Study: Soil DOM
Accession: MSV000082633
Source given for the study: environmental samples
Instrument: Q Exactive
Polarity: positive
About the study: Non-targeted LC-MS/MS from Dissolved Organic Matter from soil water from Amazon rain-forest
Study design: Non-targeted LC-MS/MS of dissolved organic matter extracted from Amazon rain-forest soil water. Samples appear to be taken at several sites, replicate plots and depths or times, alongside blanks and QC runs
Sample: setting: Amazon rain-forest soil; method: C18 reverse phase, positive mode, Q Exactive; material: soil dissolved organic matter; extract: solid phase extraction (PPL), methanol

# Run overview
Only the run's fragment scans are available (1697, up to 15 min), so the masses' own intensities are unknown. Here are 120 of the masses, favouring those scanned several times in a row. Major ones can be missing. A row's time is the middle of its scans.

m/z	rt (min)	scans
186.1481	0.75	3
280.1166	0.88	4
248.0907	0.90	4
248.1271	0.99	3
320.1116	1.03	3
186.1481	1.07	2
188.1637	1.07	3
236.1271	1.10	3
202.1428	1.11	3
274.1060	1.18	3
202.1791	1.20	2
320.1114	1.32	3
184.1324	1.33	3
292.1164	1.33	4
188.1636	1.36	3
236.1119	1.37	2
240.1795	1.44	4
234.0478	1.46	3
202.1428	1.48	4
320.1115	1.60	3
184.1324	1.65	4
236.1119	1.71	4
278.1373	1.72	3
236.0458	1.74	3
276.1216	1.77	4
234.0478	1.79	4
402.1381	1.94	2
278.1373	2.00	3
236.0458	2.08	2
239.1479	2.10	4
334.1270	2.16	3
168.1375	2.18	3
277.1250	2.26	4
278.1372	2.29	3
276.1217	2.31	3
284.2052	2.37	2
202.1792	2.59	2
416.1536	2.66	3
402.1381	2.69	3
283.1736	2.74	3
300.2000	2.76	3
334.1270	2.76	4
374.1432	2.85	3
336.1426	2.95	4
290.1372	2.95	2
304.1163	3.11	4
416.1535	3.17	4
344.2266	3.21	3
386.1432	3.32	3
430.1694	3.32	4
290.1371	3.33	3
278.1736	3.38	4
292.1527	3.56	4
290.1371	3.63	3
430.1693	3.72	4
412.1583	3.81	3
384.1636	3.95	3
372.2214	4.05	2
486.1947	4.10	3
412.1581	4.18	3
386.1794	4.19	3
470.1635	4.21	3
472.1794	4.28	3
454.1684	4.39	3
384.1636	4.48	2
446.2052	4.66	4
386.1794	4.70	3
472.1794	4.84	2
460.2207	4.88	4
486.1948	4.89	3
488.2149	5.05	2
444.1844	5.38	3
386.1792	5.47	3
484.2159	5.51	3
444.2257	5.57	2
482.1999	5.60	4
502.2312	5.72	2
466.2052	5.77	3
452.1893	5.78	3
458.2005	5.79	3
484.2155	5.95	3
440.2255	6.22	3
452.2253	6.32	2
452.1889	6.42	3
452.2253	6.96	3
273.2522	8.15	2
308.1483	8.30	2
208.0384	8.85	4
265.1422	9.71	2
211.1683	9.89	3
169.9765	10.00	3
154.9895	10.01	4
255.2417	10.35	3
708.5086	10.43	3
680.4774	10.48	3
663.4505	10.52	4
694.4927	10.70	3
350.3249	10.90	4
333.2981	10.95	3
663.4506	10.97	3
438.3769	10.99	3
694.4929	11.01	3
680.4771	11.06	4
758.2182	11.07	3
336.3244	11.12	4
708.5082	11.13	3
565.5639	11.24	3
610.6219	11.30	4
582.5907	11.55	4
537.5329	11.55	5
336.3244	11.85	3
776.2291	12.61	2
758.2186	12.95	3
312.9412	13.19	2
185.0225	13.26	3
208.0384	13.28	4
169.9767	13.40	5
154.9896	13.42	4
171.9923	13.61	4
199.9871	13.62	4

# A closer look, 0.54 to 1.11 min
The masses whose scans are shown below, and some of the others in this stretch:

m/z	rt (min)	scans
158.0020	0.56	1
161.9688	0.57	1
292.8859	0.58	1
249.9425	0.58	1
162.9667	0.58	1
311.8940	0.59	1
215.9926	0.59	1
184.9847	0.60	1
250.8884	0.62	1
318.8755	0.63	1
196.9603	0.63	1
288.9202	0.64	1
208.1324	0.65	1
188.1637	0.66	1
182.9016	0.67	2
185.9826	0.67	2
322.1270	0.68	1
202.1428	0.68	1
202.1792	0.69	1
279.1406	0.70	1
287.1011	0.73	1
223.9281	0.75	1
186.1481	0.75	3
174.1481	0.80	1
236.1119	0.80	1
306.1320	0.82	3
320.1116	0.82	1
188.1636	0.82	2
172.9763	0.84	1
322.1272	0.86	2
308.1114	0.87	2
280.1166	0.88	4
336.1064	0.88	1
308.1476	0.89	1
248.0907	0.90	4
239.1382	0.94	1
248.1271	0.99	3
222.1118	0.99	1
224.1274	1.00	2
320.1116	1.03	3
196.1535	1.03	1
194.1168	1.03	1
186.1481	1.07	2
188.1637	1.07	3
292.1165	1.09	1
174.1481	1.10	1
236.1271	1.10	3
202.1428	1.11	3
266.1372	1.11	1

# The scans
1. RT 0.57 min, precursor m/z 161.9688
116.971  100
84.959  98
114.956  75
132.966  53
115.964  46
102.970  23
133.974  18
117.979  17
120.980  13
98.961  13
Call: Reads as inorganic or metal-containing ion. Confidence 0.80.

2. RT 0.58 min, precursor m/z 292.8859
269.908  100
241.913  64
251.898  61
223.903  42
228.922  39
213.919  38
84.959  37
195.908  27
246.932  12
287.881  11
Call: Reads as inorganic or metal-containing ion. Confidence 0.80.

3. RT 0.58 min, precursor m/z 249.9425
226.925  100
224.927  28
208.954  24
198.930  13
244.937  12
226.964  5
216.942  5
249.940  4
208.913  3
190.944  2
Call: Reads as inorganic or metal-containing ion. Confidence 0.80.

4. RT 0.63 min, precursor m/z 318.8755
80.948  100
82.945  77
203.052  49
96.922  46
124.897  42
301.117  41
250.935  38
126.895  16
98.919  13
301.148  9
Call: Reads as inorganic or metal-containing ion. Confidence 0.80.

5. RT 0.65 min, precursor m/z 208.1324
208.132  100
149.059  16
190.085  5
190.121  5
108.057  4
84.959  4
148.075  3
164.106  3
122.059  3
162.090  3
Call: Composition C12H18NO2+; not identified further. Confidence 0.98.
Annotated peaks:
  m/z 208.132 C12H18NO2+ (precursor)
  m/z 190.121 C12H16NO+ loss of H2O
  m/z 164.106 C10H14NO+ loss of C2H4O
  m/z 162.090 C10H12NO+ loss of C2H6O
  m/z 149.059 C9H9O2+ loss of C3H9N
  m/z 148.075 C9H10NO+ loss of C3H8O
  m/z 122.059 C7H8NO+ loss of C5H10O
  m/z 108.057 C7H8O+•

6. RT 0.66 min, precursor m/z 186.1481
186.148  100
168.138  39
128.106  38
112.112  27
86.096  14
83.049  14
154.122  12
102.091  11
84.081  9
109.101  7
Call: Composition C10H20NO2+; not identified further. Confidence 1.00.
Annotated peaks:
  m/z 186.148 C10H20NO2+ (precursor)
  m/z 168.138 C10H18NO+ loss of H2O
  m/z 154.122 C9H16NO+ loss of CH4O
  m/z 128.106 C7H14NO+ loss of C3H6O
  m/z 112.112 C7H14N+ loss of C3H6O2
  m/z 109.101 C8H13+ loss of C2H7NO2
  m/z 102.091 C5H12NO+ loss of C5H8O
  m/z 86.096 C5H12N+
  m/z 84.081 C5H10N+
  m/z 83.049 C5H7O+

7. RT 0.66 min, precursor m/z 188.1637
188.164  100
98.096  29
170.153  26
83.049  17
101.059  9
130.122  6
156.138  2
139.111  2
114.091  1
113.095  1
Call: Composition C10H22NO2+; not identified further. Confidence 0.98.
Annotated peaks:
  m/z 188.164 C10H22NO2+ (precursor)
  m/z 170.153 C10H20NO+ loss of H2O
  m/z 156.138 C9H18NO+ loss of CH4O
  m/z 139.111 C9H15O+
  m/z 130.122 C7H16NO+ loss of C3H6O
  m/z 114.091 C6H12NO+ loss of C4H10O
  m/z 101.059 C5H9O2+ loss of C5H13N
  m/z 98.096 C6H12N+ loss of C4H10O2
  m/z 83.049 C5H7O+

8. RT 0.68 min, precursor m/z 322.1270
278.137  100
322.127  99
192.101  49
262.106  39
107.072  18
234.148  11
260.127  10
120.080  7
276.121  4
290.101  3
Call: Composition C16H20NO6+; not identified further. Confidence 0.99.
Annotated peaks:
  m/z 322.127 C16H20NO6+ (precursor)
  m/z 278.137 C15H20NO4+ loss of CO2
  m/z 262.106 C14H16NO4+ loss of C2H4O2
  m/z 260.127 C15H18NO3+ loss of CH2O3
  m/z 234.148 C14H20NO2+ loss of C2O4
  m/z 192.101 C11H14NO2+
  m/z 120.080 C8H10N+
  m/z 107.072 C7H9N+•

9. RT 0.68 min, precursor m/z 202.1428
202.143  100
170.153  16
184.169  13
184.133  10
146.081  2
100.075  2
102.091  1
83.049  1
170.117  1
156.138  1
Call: C10H20NO3+; most likely C10H19NO3 as [M+H]+. No structure assigned.

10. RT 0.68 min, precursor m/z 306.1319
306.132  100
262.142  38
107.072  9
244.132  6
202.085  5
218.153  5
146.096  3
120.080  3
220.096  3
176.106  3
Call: Best ion formula, uncertain: C16H20NO5+. Confidence 0.77.
Annotated peaks:
  m/z 306.132 C16H20NO5+ (precursor)
  m/z 262.142 C15H20NO3+ loss of CO2
  m/z 244.132 C15H18NO2+ loss of CH2O3
  m/z 220.096 C12H14NO3+ loss of C4H6O2
  m/z 218.153 C14H20NO+ loss of C2O4
  m/z 202.085 C12H12NO2+
  m/z 176.106 C11H14NO+
  m/z 146.096 C10H12N+
  m/z 120.080 C8H10N+
  m/z 107.072 C7H9N+•

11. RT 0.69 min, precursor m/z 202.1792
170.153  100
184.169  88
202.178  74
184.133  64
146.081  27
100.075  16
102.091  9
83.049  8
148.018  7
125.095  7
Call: C11H24NO2+; most likely C11H23NO2 as [M+H]+. No structure assigned. Confidence 0.82.
Annotated peaks:
  m/z 202.178 C11H24NO2+ (precursor)
  m/z 184.169 C11H22NO+ loss of H2O
  m/z 170.153 C10H20NO+ loss of CH4O
  m/z 125.095 C8H13O+
  m/z 102.091 C5H12NO+
  m/z 100.075 C5H10NO+
  m/z 83.049 C5H7O+

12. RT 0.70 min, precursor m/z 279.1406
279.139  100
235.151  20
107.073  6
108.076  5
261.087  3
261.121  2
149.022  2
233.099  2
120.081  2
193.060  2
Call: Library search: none. Formula: undetermined. Precursor loses CO2 to 235.151.

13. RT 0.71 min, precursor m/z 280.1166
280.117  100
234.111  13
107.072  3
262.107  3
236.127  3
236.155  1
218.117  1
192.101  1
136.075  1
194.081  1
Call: Composition C14H18NO5+; not identified further. Confidence 0.99.
Annotated peaks:
  m/z 280.117 C14H18NO5+ (precursor)
  m/z 262.107 C14H16NO4+ loss of H2O
  m/z 236.127 C13H18NO3+ loss of CO2
  m/z 234.111 C13H16NO3+ loss of CH2O2
  m/z 218.117 C13H16NO2+ loss of CH2O3
  m/z 194.081 C10H12NO3+ loss of C4H6O2
  m/z 192.101 C11H14NO2+ loss of C3H4O3
  m/z 136.075 C8H10NO+
  m/z 107.072 C7H9N+•

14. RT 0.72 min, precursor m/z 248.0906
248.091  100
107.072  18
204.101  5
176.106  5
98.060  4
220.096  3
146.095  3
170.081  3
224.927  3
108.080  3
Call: Composition C13H14NO4+; not identified further. Confidence 0.93.
Annotated peaks:
  m/z 248.091 C13H14NO4+ (precursor)
  m/z 220.096 C12H14NO3+ loss of CO
  m/z 204.101 C12H14NO2+ loss of CO2
  m/z 176.106 C11H14NO+ loss of C2O3
  m/z 146.095 C10H12N+
  m/z 108.080 C7H10N+
  m/z 107.072 C7H9N+•
  m/z 98.060 C5H8NO+

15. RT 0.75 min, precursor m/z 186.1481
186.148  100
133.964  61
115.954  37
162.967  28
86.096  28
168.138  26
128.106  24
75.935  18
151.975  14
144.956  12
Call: Best ion formula, uncertain: C10H20NO2+.

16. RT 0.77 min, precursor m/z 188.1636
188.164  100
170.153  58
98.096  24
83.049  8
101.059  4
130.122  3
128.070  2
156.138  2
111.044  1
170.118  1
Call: C10H22NO2+; most likely C10H21NO2 as [M+H]+. No structure assigned. Confidence 0.72.
Annotated peaks:
  m/z 188.164 C10H22NO2+ (precursor)
  m/z 170.153 C10H20NO+ loss of H2O
  m/z 130.122 C7H16NO+ loss of C3H6O
  m/z 101.059 C5H9O2+ loss of C5H13N
  m/z 98.096 C6H12N+ loss of C4H10O2
  m/z 83.049 C5H7O+

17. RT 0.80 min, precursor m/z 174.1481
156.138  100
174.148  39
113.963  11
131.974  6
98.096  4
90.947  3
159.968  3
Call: C9H20NO2+; most likely C9H19NO2 as [M+H]+. No structure assigned. Confidence 0.81.
Annotated peaks:
  m/z 174.148 C9H20NO2+ (precursor)
  m/z 156.138 C9H18NO+ loss of H2O

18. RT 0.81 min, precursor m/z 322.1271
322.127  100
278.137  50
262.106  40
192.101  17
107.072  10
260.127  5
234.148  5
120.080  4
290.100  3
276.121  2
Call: Composition C16H20NO6+; not identified further. Confidence 0.99.
Annotated peaks:
  m/z 322.127 C16H20NO6+ (precursor)
  m/z 290.100 C15H16NO5+ loss of CH4O
  m/z 278.137 C15H20NO4+ loss of CO2
  m/z 262.106 C14H16NO4+ loss of C2H4O2
  m/z 260.127 C15H18NO3+ loss of CH2O3
  m/z 234.148 C14H20NO2+ loss of C2O4
  m/z 192.101 C11H14NO2+
  m/z 120.080 C8H10N+
  m/z 107.072 C7H9N+•

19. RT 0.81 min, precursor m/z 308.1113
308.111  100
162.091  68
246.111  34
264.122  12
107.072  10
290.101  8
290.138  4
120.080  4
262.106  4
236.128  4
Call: C15H18NO6+; most likely C15H17NO6 as [M+H]+. No structure assigned. Confidence 0.86.
Annotated peaks:
  m/z 308.111 C15H18NO6+ (precursor)
  m/z 290.101 C15H16NO5+ loss of H2O
  m/z 264.122 C14H18NO4+ loss of CO2
  m/z 262.106 C14H16NO4+ loss of CH2O2
  m/z 246.111 C14H16NO3+ loss of CH2O3
  m/z 236.128 C13H18NO3+ loss of C2O3
  m/z 162.091 C10H12NO+
  m/z 120.080 C8H10N+
  m/z 107.072 C7H9N+•
Ranked candidates for C15H17NO6 [M+H]+:
  CCC1(O)C(=O)OCc2c1cc1n(c2=O)CCC12OCCO2 0.39
  not listed 0.61

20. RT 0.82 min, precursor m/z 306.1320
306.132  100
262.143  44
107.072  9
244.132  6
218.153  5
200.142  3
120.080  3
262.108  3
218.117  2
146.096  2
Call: Best ion formula, uncertain: C16H20NO5+. Confidence 0.77.
Annotated peaks:
  m/z 306.132 C16H20NO5+ (precursor)
  m/z 262.143 C15H20NO3+ loss of CO2
  m/z 244.132 C15H18NO2+ loss of CH2O3
  m/z 218.153 C14H20NO+ loss of C2O4
  m/z 218.117 C13H16NO2+ loss of C3H4O3
  m/z 200.142 C14H18N+
  m/z 146.096 C10H12N+
  m/z 120.080 C8H10N+
  m/z 107.072 C7H9N+•

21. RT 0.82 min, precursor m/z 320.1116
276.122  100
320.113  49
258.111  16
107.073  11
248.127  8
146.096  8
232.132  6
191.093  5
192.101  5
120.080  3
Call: Best ion formula, uncertain: C16H18NO6+. Another ion of the same compound would help confirm this. Confidence 0.67.
Annotated peaks:
  m/z 320.113 C16H18NO6+ (precursor)
  m/z 276.122 C15H18NO4+ loss of CO2
  m/z 258.111 C15H16NO3+ loss of CH2O3
  m/z 248.127 C14H18NO3+ loss of C2O3
  m/z 232.132 C14H18NO2+ loss of C2O4
  m/z 192.101 C11H14NO2+
  m/z 146.096 C10H12N+
  m/z 107.073 C7H9N+•

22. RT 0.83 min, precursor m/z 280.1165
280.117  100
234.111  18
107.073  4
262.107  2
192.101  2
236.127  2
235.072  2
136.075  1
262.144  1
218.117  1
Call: Composition C14H18NO5+; not identified further. Confidence 0.99.
Annotated peaks:
  m/z 280.117 C14H18NO5+ (precursor)
  m/z 262.107 C14H16NO4+ loss of H2O
  m/z 236.127 C13H18NO3+ loss of CO2
  m/z 234.111 C13H16NO3+ loss of CH2O2
  m/z 218.117 C13H16NO2+ loss of CH2O3
  m/z 192.101 C11H14NO2+ loss of C3H4O3
  m/z 136.075 C8H10NO+
  m/z 107.073 C7H9N+•

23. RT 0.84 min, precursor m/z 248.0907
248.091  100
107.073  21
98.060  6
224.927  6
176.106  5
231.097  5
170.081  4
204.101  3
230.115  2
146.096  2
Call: Composition C13H14NO4+; not identified further. Confidence 0.93.
Annotated peaks:
  m/z 248.091 C13H14NO4+ (precursor)
  m/z 204.101 C12H14NO2+ loss of CO2
  m/z 176.106 C11H14NO+ loss of C2O3
  m/z 146.096 C10H12N+
  m/z 107.073 C7H9N+•
  m/z 98.060 C5H8NO+

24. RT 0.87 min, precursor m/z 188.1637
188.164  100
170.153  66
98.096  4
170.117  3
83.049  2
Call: C10H22NO2+; most likely C10H21NO2 as [M+H]+. No structure assigned. Confidence 0.70.
Annotated peaks:
  m/z 188.164 C10H22NO2+ (precursor)
  m/z 170.153 C10H20NO+ loss of H2O
  m/z 98.096 C6H12N+ loss of C4H10O2

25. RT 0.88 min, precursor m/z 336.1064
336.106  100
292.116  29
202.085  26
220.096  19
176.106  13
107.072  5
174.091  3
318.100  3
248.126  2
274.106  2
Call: Best ion formula, uncertain: C16H18NO7+. Confidence 0.80.
Annotated peaks:
  m/z 336.106 C16H18NO7+ (precursor)
  m/z 292.116 C15H18NO5+ loss of CO2
  m/z 274.106 C15H16NO4+ loss of CH2O3
  m/z 248.126 C14H18NO3+ loss of C2O4
  m/z 220.096 C12H14NO3+
  m/z 202.085 C12H12NO2+
  m/z 176.106 C11H14NO+
  m/z 174.091 C11H12NO+
  m/z 107.072 C7H9N+•

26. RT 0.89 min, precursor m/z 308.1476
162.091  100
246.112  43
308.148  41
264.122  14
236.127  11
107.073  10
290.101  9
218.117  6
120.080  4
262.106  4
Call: Best ion formula, uncertain: C16H22NO5+. Confidence 0.79.
Annotated peaks:
  m/z 308.148 C16H22NO5+ (precursor)
  m/z 264.122 C14H18NO4+ loss of C2H4O
  m/z 246.112 C14H16NO3+ loss of C2H6O2
  m/z 236.127 C13H18NO3+ loss of C3H4O2
  m/z 218.117 C13H16NO2+ loss of C3H6O3
  m/z 162.091 C10H12NO+
  m/z 120.080 C8H10N+
Ranked candidates for C16H21NO5 [M+H]+:
  COc1ccc2c(c1)CCN(C(=O)OC(C)(C)C)C2C(=O)O 0.11
  not listed 0.89

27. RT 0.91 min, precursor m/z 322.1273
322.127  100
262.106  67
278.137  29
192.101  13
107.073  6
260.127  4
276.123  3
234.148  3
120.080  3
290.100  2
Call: Composition C16H20NO6+; not identified further. Confidence 0.99.
Annotated peaks:
  m/z 322.127 C16H20NO6+ (precursor)
  m/z 278.137 C15H20NO4+ loss of CO2
  m/z 262.106 C14H16NO4+ loss of C2H4O2
  m/z 260.127 C15H18NO3+ loss of CH2O3
  m/z 234.148 C14H20NO2+ loss of C2O4
  m/z 192.101 C11H14NO2+

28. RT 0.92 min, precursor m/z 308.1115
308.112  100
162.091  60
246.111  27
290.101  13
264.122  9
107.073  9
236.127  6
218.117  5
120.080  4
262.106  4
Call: C15H18NO6+; most likely C15H17NO6 as [M+H]+. No structure assigned. Confidence 0.86.
Annotated peaks:
  m/z 308.112 C15H18NO6+ (precursor)
  m/z 290.101 C15H16NO5+ loss of H2O
  m/z 264.122 C14H18NO4+ loss of CO2
  m/z 262.106 C14H16NO4+ loss of CH2O2
  m/z 246.111 C14H16NO3+ loss of CH2O3
  m/z 236.127 C13H18NO3+ loss of C2O3
  m/z 218.117 C13H16NO2+ loss of C2H2O4
  m/z 162.091 C10H12NO+
  m/z 120.080 C8H10N+
  m/z 107.073 C7H9N+•
Ranked candidates for C15H17NO6 [M+H]+:
  CCC1(O)C(=O)OCc2c1cc1n(c2=O)CCC12OCCO2 0.39
  not listed 0.61

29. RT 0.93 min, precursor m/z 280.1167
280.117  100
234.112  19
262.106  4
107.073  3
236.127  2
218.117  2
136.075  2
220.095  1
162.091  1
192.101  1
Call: Composition C14H18NO5+; not identified further. Confidence 0.99.
Annotated peaks:
  m/z 280.117 C14H18NO5+ (precursor)
  m/z 262.106 C14H16NO4+ loss of H2O
  m/z 236.127 C13H18NO3+ loss of CO2
  m/z 234.112 C13H16NO3+ loss of CH2O2
  m/z 220.095 C12H14NO3+ loss of C2H4O2
  m/z 218.117 C13H16NO2+ loss of CH2O3
  m/z 192.101 C11H14NO2+ loss of C3H4O3
  m/z 162.091 C10H12NO+
  m/z 136.075 C8H10NO+
  m/z 107.073 C7H9N+•

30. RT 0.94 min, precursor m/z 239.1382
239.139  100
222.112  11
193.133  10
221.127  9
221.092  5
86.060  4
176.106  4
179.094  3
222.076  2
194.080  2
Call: Composition C12H19N2O3+; not identified further. Confidence 0.97.
Annotated peaks:
  m/z 239.139 C12H19N2O3+ (precursor)
  m/z 222.112 C12H16NO3+ loss of NH3
  m/z 221.127 C12H17N2O2+ loss of H2O
  m/z 194.080 C10H12NO3+ loss of C2H7N
  m/z 193.133 C11H17N2O+ loss of CH2O2
  m/z 179.094 C10H13NO2+•
  m/z 176.106 C11H14NO+ loss of CH5NO2
  m/z 86.060 C4H8NO+
Ranked candidates for C12H18N2O3 [M+H]+:
  NCCCNC(Cc1ccc(O)cc1)C(=O)O 0.20
  not listed 0.80

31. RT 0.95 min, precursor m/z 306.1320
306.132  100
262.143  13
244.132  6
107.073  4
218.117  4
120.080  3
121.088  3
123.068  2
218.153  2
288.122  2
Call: Best ion formula, uncertain: C16H20NO5+. Confidence 0.77.
Annotated peaks:
  m/z 306.132 C16H20NO5+ (precursor)
  m/z 288.122 C16H18NO4+ loss of H2O
  m/z 262.143 C15H20NO3+ loss of CO2
  m/z 244.132 C15H18NO2+ loss of CH2O3
  m/z 218.153 C14H20NO+ loss of C2O4
  m/z 218.117 C13H16NO2+ loss of C3H4O3
  m/z 123.068 C7H9NO+•
  m/z 121.088 C8H11N+•
  m/z 120.080 C8H10N+
  m/z 107.073 C7H9N+•

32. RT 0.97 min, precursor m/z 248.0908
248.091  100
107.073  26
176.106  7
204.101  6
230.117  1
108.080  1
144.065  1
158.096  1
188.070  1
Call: Composition C13H14NO4+; not identified further. Confidence 0.93.
Annotated peaks:
  m/z 248.091 C13H14NO4+ (precursor)
  m/z 204.101 C12H14NO2+ loss of CO2
  m/z 176.106 C11H14NO+ loss of C2O3
  m/z 107.073 C7H9N+•

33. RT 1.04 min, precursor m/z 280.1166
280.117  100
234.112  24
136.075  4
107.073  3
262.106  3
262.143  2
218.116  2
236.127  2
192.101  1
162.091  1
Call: Composition C14H18NO5+; not identified further. Confidence 0.99.
Annotated peaks:
  m/z 280.117 C14H18NO5+ (precursor)
  m/z 262.106 C14H16NO4+ loss of H2O
  m/z 236.127 C13H18NO3+ loss of CO2
  m/z 234.112 C13H16NO3+ loss of CH2O2
  m/z 218.116 C13H16NO2+ loss of CH2O3
  m/z 192.101 C11H14NO2+ loss of C3H4O3
  m/z 162.091 C10H12NO+
  m/z 136.075 C8H10NO+
  m/z 107.073 C7H9N+•

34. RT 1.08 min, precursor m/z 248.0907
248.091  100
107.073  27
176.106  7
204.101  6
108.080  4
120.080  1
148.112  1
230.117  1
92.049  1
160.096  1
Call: Composition C13H14NO4+; not identified further. Confidence 0.93.
Annotated peaks:
  m/z 248.091 C13H14NO4+ (precursor)
  m/z 204.101 C12H14NO2+ loss of CO2
  m/z 176.106 C11H14NO+ loss of C2O3
  m/z 148.112 C10H14N+ loss of C3O4
  m/z 120.080 C8H10N+
  m/z 108.080 C7H10N+
  m/z 107.073 C7H9N+•

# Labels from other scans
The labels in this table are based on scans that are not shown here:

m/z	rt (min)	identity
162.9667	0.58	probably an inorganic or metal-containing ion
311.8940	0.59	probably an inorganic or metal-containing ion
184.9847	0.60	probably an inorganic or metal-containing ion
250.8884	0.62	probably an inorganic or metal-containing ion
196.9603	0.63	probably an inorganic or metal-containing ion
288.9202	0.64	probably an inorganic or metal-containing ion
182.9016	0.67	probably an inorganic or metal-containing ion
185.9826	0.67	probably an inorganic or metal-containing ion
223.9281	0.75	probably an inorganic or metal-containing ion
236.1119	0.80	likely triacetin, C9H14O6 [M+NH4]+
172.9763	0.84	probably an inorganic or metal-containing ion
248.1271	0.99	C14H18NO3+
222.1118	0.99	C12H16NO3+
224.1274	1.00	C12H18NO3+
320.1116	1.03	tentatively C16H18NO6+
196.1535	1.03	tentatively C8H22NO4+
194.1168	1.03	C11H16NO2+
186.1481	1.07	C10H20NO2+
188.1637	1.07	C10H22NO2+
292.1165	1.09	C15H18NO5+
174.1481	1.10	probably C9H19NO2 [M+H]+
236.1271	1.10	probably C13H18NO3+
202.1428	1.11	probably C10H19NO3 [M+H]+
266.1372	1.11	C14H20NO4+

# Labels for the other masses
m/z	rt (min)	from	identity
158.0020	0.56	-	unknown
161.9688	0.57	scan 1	probably an inorganic or metal-containing ion
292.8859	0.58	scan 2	probably an inorganic or metal-containing ion
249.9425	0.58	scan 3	probably an inorganic or metal-containing ion
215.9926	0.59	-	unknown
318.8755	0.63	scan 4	probably an inorganic or metal-containing ion
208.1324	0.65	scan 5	C12H18NO2+
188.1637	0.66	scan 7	C10H22NO2+
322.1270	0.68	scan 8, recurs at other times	C16H20NO6+ (perhaps background, or a peak's tail)
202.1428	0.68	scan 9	probably C10H19NO3 [M+H]+
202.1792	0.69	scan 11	probably C11H23NO2 [M+H]+
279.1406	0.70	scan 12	unknown
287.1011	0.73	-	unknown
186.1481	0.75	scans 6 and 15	C10H20NO2+
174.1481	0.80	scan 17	probably C9H19NO2 [M+H]+
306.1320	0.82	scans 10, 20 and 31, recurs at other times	tentatively C16H20NO5+ (perhaps background, or a peak's tail)
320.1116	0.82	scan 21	tentatively C16H18NO6+
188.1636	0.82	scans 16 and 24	probably C10H21NO2 [M+H]+
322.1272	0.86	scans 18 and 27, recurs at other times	C16H20NO6+ (perhaps background, or a peak's tail)
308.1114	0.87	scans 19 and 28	probably C15H17NO6 [M+H]+
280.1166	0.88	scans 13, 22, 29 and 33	C14H18NO5+
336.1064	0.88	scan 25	tentatively C16H18NO7+
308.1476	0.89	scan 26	tentatively C16H22NO5+
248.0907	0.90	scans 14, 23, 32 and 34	C13H14NO4+
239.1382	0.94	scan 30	C12H19N2O3+